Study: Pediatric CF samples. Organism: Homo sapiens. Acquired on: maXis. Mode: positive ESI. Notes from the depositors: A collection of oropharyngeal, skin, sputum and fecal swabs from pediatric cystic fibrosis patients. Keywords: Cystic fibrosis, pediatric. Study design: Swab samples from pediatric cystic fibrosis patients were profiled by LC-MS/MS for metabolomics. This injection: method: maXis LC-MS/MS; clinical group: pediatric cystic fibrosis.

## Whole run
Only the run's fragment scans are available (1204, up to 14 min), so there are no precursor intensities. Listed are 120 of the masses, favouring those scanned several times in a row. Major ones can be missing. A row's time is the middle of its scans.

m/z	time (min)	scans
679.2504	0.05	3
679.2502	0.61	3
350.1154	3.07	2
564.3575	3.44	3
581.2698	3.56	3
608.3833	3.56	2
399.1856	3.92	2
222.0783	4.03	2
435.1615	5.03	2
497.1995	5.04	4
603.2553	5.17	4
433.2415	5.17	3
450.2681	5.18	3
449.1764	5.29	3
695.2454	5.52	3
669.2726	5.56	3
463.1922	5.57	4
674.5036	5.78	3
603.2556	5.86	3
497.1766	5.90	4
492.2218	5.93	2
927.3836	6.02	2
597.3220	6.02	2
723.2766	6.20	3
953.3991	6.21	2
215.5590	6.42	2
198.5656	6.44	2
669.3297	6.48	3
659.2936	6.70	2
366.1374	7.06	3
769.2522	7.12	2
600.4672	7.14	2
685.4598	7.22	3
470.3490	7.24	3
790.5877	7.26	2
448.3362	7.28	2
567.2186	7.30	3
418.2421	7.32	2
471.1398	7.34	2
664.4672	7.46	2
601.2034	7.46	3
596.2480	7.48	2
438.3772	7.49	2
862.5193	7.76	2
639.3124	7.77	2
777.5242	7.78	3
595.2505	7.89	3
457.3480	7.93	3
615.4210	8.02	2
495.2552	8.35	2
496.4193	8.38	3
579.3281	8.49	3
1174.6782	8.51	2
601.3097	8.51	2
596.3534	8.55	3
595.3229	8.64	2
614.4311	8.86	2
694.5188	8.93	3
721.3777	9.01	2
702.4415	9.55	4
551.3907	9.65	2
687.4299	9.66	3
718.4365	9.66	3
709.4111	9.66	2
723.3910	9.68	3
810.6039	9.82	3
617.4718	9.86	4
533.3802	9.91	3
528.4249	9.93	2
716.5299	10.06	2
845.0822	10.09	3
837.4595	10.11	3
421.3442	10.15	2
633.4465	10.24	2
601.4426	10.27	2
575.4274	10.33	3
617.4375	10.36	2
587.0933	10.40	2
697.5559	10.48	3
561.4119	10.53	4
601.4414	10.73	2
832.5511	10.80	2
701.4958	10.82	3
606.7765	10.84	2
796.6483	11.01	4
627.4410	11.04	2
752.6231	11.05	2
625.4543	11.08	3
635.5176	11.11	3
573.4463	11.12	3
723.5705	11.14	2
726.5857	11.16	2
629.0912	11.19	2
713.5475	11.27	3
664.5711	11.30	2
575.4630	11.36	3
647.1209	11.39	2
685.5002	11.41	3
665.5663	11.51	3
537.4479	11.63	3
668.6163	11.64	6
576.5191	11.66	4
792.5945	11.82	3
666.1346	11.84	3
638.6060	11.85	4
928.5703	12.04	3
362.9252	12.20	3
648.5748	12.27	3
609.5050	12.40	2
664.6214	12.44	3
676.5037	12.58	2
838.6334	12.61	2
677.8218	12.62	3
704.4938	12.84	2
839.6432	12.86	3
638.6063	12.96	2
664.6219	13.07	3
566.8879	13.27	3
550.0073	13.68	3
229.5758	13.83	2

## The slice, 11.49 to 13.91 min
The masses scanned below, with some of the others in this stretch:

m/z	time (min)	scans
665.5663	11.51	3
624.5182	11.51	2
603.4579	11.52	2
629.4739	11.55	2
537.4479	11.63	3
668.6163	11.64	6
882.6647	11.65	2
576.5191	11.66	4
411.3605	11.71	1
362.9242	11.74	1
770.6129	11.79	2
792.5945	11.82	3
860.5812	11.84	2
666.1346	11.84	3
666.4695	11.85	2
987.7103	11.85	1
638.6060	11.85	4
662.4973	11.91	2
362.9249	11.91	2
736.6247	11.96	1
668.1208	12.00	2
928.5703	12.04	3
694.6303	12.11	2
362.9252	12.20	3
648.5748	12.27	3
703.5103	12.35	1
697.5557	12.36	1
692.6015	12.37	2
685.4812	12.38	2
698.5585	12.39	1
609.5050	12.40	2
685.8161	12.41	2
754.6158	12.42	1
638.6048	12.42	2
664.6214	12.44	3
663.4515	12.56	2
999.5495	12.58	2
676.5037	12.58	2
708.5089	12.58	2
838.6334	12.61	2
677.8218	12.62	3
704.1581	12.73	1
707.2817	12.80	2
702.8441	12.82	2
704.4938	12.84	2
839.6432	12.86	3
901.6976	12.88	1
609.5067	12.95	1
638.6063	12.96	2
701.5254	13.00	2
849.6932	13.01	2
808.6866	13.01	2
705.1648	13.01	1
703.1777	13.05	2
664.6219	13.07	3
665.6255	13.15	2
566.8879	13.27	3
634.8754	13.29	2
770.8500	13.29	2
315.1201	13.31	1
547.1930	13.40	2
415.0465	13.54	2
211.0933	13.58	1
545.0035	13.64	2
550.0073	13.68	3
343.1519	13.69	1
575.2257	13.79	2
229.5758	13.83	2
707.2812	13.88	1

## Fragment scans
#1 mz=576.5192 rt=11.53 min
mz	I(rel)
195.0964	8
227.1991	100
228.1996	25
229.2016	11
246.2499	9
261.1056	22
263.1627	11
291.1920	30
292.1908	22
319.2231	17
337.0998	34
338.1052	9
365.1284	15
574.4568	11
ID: C33H70NO6+; most likely C33H66O6 as [M+NH4]+. No structure assigned.

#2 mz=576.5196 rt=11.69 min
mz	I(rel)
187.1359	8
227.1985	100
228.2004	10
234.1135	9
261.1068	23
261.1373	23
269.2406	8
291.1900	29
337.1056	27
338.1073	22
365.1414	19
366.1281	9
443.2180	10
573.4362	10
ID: Best ion formula, uncertain: C33H70NO6+. A better scan would help confirm this.

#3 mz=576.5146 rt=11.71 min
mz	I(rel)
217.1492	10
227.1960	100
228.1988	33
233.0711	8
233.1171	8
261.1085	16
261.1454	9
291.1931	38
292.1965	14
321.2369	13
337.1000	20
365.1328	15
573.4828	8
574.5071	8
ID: Best ion formula, uncertain: C33H70NO6+. A better scan would help confirm this. Much of the strong signal is not assigned to this ion.

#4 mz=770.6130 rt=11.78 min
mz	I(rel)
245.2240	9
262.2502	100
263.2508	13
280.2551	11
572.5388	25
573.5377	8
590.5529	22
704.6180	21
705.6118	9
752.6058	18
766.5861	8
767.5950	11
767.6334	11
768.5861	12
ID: Best ion formula, uncertain: C44H84NO9+. Much of the strong signal is not assigned to this ion.

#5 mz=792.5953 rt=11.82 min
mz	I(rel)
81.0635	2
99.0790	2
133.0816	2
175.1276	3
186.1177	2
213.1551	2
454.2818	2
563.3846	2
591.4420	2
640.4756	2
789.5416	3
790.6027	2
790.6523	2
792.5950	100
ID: Best ion formula, uncertain: C44H83NNaO9+. This ion alone may not settle the call.

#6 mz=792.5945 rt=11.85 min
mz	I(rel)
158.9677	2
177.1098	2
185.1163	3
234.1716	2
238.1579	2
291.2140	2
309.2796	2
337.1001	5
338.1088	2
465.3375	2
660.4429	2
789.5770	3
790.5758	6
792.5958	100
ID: Composition C44H83NNaO9+; not identified further. This ion alone may not settle the call.

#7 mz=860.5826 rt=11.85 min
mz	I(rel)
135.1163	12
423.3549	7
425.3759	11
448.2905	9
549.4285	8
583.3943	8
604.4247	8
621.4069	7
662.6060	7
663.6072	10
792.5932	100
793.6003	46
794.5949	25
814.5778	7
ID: Low-mass fragments fit 135.1163 C10H15+.

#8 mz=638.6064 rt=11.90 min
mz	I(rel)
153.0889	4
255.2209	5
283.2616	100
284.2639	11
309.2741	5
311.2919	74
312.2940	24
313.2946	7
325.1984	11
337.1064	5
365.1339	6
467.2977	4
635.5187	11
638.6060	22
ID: Formula candidates: C40H80NO4+ 0.47.

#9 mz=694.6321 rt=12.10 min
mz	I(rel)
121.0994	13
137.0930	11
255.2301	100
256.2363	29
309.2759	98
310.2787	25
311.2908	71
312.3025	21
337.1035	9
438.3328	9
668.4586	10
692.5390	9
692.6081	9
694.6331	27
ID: C43H84NO5+; most likely C43H80O5 as [M+NH4]+. No structure assigned.

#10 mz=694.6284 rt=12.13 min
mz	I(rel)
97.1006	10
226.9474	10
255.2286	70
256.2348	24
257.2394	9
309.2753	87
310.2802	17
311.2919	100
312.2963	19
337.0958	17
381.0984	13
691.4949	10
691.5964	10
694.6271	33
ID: Best ion formula, uncertain: C43H84NO5+. A better scan would help confirm this. Much of the strong signal is not assigned to this ion.

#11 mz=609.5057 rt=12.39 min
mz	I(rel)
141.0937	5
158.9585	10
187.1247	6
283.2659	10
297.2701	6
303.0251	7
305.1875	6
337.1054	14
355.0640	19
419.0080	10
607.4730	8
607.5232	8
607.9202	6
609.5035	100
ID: Best ion formula, uncertain: C37H69O6+. A better scan would help confirm this.

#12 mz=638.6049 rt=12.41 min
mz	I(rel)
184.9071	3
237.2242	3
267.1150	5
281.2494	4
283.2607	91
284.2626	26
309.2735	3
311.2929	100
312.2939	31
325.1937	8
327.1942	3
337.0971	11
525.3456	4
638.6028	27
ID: Best ion formula, uncertain: C40H80NO4+. A better scan would help confirm this.

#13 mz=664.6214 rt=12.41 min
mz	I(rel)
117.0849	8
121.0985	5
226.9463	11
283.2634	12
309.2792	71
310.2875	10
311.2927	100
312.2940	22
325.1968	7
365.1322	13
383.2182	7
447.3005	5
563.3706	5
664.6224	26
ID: Best ion formula, uncertain: C42H82NO4+.
Peak formulas, by exact mass: 283.2634 C18H35O2+; 309.2792 C20H37O2+; 311.2927 C20H39O2+; 664.6224 C42H82NO4+ precursor

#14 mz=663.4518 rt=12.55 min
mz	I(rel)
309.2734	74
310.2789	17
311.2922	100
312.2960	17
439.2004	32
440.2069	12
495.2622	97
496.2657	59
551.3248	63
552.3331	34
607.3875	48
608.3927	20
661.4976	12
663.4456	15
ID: Best ion formula, uncertain: C42H64O4P+.

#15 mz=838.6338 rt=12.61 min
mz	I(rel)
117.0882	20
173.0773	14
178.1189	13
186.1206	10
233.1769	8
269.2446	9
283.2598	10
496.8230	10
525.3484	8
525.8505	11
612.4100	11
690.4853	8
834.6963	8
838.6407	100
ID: Best ion formula, uncertain: C46H89NNaO10+. This ion alone may not settle the call.

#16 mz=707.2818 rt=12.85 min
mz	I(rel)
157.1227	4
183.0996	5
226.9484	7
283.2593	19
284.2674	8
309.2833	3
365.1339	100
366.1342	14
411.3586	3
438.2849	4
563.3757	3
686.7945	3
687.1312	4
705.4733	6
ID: Best ion formula, uncertain: C40H44NaO10+. A better scan would help confirm this.
Peak formulas, by exact mass: 183.0996 C8H16NaO3+; 365.1339 C20H22NaO5+

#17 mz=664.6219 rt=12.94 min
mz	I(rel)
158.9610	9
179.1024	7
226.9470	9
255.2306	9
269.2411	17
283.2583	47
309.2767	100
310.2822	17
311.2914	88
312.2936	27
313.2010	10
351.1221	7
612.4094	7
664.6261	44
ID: Best ion formula, uncertain: C42H82NO4+.

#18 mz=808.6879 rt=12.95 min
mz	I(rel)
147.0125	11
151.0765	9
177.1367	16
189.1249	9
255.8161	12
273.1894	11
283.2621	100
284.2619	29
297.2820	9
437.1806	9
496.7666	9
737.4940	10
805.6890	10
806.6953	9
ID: Unassigned.

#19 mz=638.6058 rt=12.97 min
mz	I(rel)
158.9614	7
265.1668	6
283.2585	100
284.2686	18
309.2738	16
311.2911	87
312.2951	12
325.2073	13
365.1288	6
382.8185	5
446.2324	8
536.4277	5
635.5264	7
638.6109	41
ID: Best ion formula, uncertain: C40H80NO4+. A better scan would help confirm this. Much of the strong signal is not assigned to this ion.

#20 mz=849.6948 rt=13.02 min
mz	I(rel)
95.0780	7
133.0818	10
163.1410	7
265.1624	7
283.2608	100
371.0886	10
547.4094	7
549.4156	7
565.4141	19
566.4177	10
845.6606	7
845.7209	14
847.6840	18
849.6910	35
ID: Best ion formula, uncertain: C55H93O6+.

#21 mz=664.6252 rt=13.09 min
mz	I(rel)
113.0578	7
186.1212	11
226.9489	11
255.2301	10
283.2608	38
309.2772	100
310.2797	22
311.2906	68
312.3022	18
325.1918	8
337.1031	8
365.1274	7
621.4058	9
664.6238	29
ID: Best ion formula, uncertain: C42H82NO4+. A better scan would help confirm this.

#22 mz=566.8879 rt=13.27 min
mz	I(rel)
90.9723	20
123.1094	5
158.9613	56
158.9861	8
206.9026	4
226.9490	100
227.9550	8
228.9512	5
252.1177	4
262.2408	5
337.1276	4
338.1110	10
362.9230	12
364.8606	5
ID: Likely salt cluster ion.

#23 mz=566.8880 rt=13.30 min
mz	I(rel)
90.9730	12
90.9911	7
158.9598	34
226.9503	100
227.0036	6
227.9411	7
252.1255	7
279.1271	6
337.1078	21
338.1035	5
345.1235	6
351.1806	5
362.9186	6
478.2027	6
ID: Likely salt cluster ion.

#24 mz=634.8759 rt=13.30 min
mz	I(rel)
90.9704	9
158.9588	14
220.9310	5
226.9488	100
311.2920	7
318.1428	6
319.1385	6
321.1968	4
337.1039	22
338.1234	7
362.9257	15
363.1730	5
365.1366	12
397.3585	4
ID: Likely salt cluster ion. A better scan would help confirm this.

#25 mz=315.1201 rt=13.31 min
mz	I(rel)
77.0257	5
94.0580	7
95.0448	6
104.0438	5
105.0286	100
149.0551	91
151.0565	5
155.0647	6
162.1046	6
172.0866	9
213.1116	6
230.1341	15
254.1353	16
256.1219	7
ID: [M+H]+ of C18H18O5; best candidate, uncertain: Diethylene glycol dibenzoate, O=C(OCCOCCOC(=O)c1ccccc1)c1ccccc1. Much of the strong signal is not assigned to this ion.

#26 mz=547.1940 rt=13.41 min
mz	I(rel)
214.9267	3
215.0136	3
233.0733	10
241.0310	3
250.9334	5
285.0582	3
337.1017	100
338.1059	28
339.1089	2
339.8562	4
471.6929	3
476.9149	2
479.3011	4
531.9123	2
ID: Formula candidates: C23H35N2O11S+ 0.10.

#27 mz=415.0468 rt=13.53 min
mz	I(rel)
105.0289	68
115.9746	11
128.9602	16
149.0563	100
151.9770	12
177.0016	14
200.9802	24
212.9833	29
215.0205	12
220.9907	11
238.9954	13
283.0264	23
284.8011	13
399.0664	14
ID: Best ion formula, uncertain: C15H16ClN4O6S+.
Chance of each structure for C15H15ClN4O6S [M+H]+: CCOC(=O)c1ccccc1S(=O)(=O)NC(=O)Nc1nc(Cl)cc(OC)n1 (50%); not listed (50%)
Peak formulas, by exact mass: 105.0289 C2H5N2O3+; 115.9746 C3O5+•; 128.9602 C4ClNO2+•; 177.0016 C3H3N3O6+•; 200.9802 C5H2ClN4O3+; 215.0205 C8H8ClN2O3+; 238.9954 C8H4ClN4O3+

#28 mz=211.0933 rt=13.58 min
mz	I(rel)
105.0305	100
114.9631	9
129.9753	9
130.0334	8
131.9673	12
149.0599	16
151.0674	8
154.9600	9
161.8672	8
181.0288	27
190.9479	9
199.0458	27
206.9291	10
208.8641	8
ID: Best ion formula, uncertain: C9H16NaO4+.
Chance of each structure for C9H16O4 [M+Na]+: Methyl 5-acetoxyhexanoate, COC(=O)CCCC(C)OC(C)=O (14%); not listed (86%)
Peak formulas, by exact mass: 105.0305 C5H6NaO+

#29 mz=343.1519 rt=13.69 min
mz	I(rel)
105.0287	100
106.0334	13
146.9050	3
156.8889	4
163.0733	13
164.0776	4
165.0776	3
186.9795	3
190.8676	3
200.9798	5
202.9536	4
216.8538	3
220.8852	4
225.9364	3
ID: Best ion formula, uncertain: C20H23O5+. Much of the strong signal is not assigned to this ion.

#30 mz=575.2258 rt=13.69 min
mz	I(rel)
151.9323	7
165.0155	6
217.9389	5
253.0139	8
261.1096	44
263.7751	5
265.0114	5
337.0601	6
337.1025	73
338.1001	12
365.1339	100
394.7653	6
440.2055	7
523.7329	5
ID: Best ion formula, uncertain: C31H36NaO9+. A better scan would help confirm this.
Peak formulas, by exact mass: 165.0155 C6H6NaO4+; 261.1096 C13H18NaO4+; 337.1025 C18H18NaO5+; 338.1001 C16H18O8+•; 365.1339 C20H22NaO5+

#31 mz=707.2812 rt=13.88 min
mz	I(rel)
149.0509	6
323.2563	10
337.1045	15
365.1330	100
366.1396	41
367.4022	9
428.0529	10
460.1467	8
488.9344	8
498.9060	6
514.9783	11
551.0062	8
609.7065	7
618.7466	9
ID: Tentatively Di(propylene glycol) dibenzoate, CC(COCC(C)OC(=O)c1ccccc1)OC(=O)c1ccccc1 or a related isomer (C20H22O5, [2M+Na]+). This ion alone may not settle the call.
Peak formulas, by exact mass: 366.1396 C29H18+•

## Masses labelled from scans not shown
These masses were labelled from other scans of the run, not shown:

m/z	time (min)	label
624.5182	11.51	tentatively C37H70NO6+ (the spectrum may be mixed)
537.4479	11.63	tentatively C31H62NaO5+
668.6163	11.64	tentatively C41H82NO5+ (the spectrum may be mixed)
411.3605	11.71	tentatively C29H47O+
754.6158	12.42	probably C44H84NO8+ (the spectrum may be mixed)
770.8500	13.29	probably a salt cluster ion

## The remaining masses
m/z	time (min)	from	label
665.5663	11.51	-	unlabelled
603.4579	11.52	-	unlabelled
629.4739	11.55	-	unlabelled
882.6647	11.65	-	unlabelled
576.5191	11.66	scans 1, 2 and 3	probably C33H66O6 [M+NH4]+
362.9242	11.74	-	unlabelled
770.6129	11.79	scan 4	tentatively C44H84NO9+ (the spectrum may be mixed)
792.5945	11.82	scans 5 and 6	tentatively C44H83NNaO9+
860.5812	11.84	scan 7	unlabelled
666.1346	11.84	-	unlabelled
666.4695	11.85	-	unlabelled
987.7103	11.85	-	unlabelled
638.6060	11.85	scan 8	unlabelled
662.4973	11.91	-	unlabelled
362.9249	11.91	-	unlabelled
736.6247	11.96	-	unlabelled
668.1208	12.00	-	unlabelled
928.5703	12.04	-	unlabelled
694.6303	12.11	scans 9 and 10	probably C43H80O5 [M+NH4]+
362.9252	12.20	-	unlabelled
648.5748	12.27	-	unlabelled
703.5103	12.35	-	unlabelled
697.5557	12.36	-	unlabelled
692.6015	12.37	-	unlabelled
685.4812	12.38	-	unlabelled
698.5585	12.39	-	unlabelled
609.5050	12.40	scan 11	tentatively C37H69O6+
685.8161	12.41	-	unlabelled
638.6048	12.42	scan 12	tentatively C40H80NO4+
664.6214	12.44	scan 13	tentatively C42H82NO4+
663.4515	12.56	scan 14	tentatively C42H64O4P+
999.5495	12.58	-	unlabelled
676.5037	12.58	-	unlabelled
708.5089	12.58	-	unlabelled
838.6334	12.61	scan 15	tentatively C46H89NNaO10+
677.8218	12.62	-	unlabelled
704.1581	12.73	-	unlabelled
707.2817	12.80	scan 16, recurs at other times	tentatively C40H44NaO10+ (perhaps background, or a peak's tail)
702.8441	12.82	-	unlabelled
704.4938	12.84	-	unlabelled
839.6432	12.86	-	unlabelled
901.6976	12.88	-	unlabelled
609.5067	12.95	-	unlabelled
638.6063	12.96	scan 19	tentatively C40H80NO4+ (the spectrum may be mixed)
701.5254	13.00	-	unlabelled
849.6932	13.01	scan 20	tentatively C55H93O6+
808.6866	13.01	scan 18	unlabelled
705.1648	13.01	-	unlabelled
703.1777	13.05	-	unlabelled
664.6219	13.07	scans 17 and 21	tentatively C42H82NO4+
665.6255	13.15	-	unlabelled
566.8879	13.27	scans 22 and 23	probably a salt cluster ion
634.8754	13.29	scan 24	probably a salt cluster ion
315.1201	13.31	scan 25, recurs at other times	tentatively Diethylene glycol dibenzoate, C18H18O5 [M+H]+ (the spectrum may be mixed), usually a lab contaminant (perhaps background, or a peak's tail)
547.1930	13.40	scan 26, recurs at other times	unlabelled (perhaps background, or a peak's tail)
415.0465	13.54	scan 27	tentatively C15H16ClN4O6S+
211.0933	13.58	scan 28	tentatively C9H16NaO4+
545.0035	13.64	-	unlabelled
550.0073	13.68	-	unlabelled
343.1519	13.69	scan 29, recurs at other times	tentatively C20H23O5+ (the spectrum may be mixed) (perhaps background, or a peak's tail)
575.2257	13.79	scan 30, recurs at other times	tentatively C31H36NaO9+ (perhaps background, or a peak's tail)
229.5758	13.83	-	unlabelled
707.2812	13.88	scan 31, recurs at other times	tentatively Di(propylene glycol) dibenzoate or an isomer, C20H22O5 [2M+Na]+, usually a lab contaminant (perhaps background, or a peak's tail)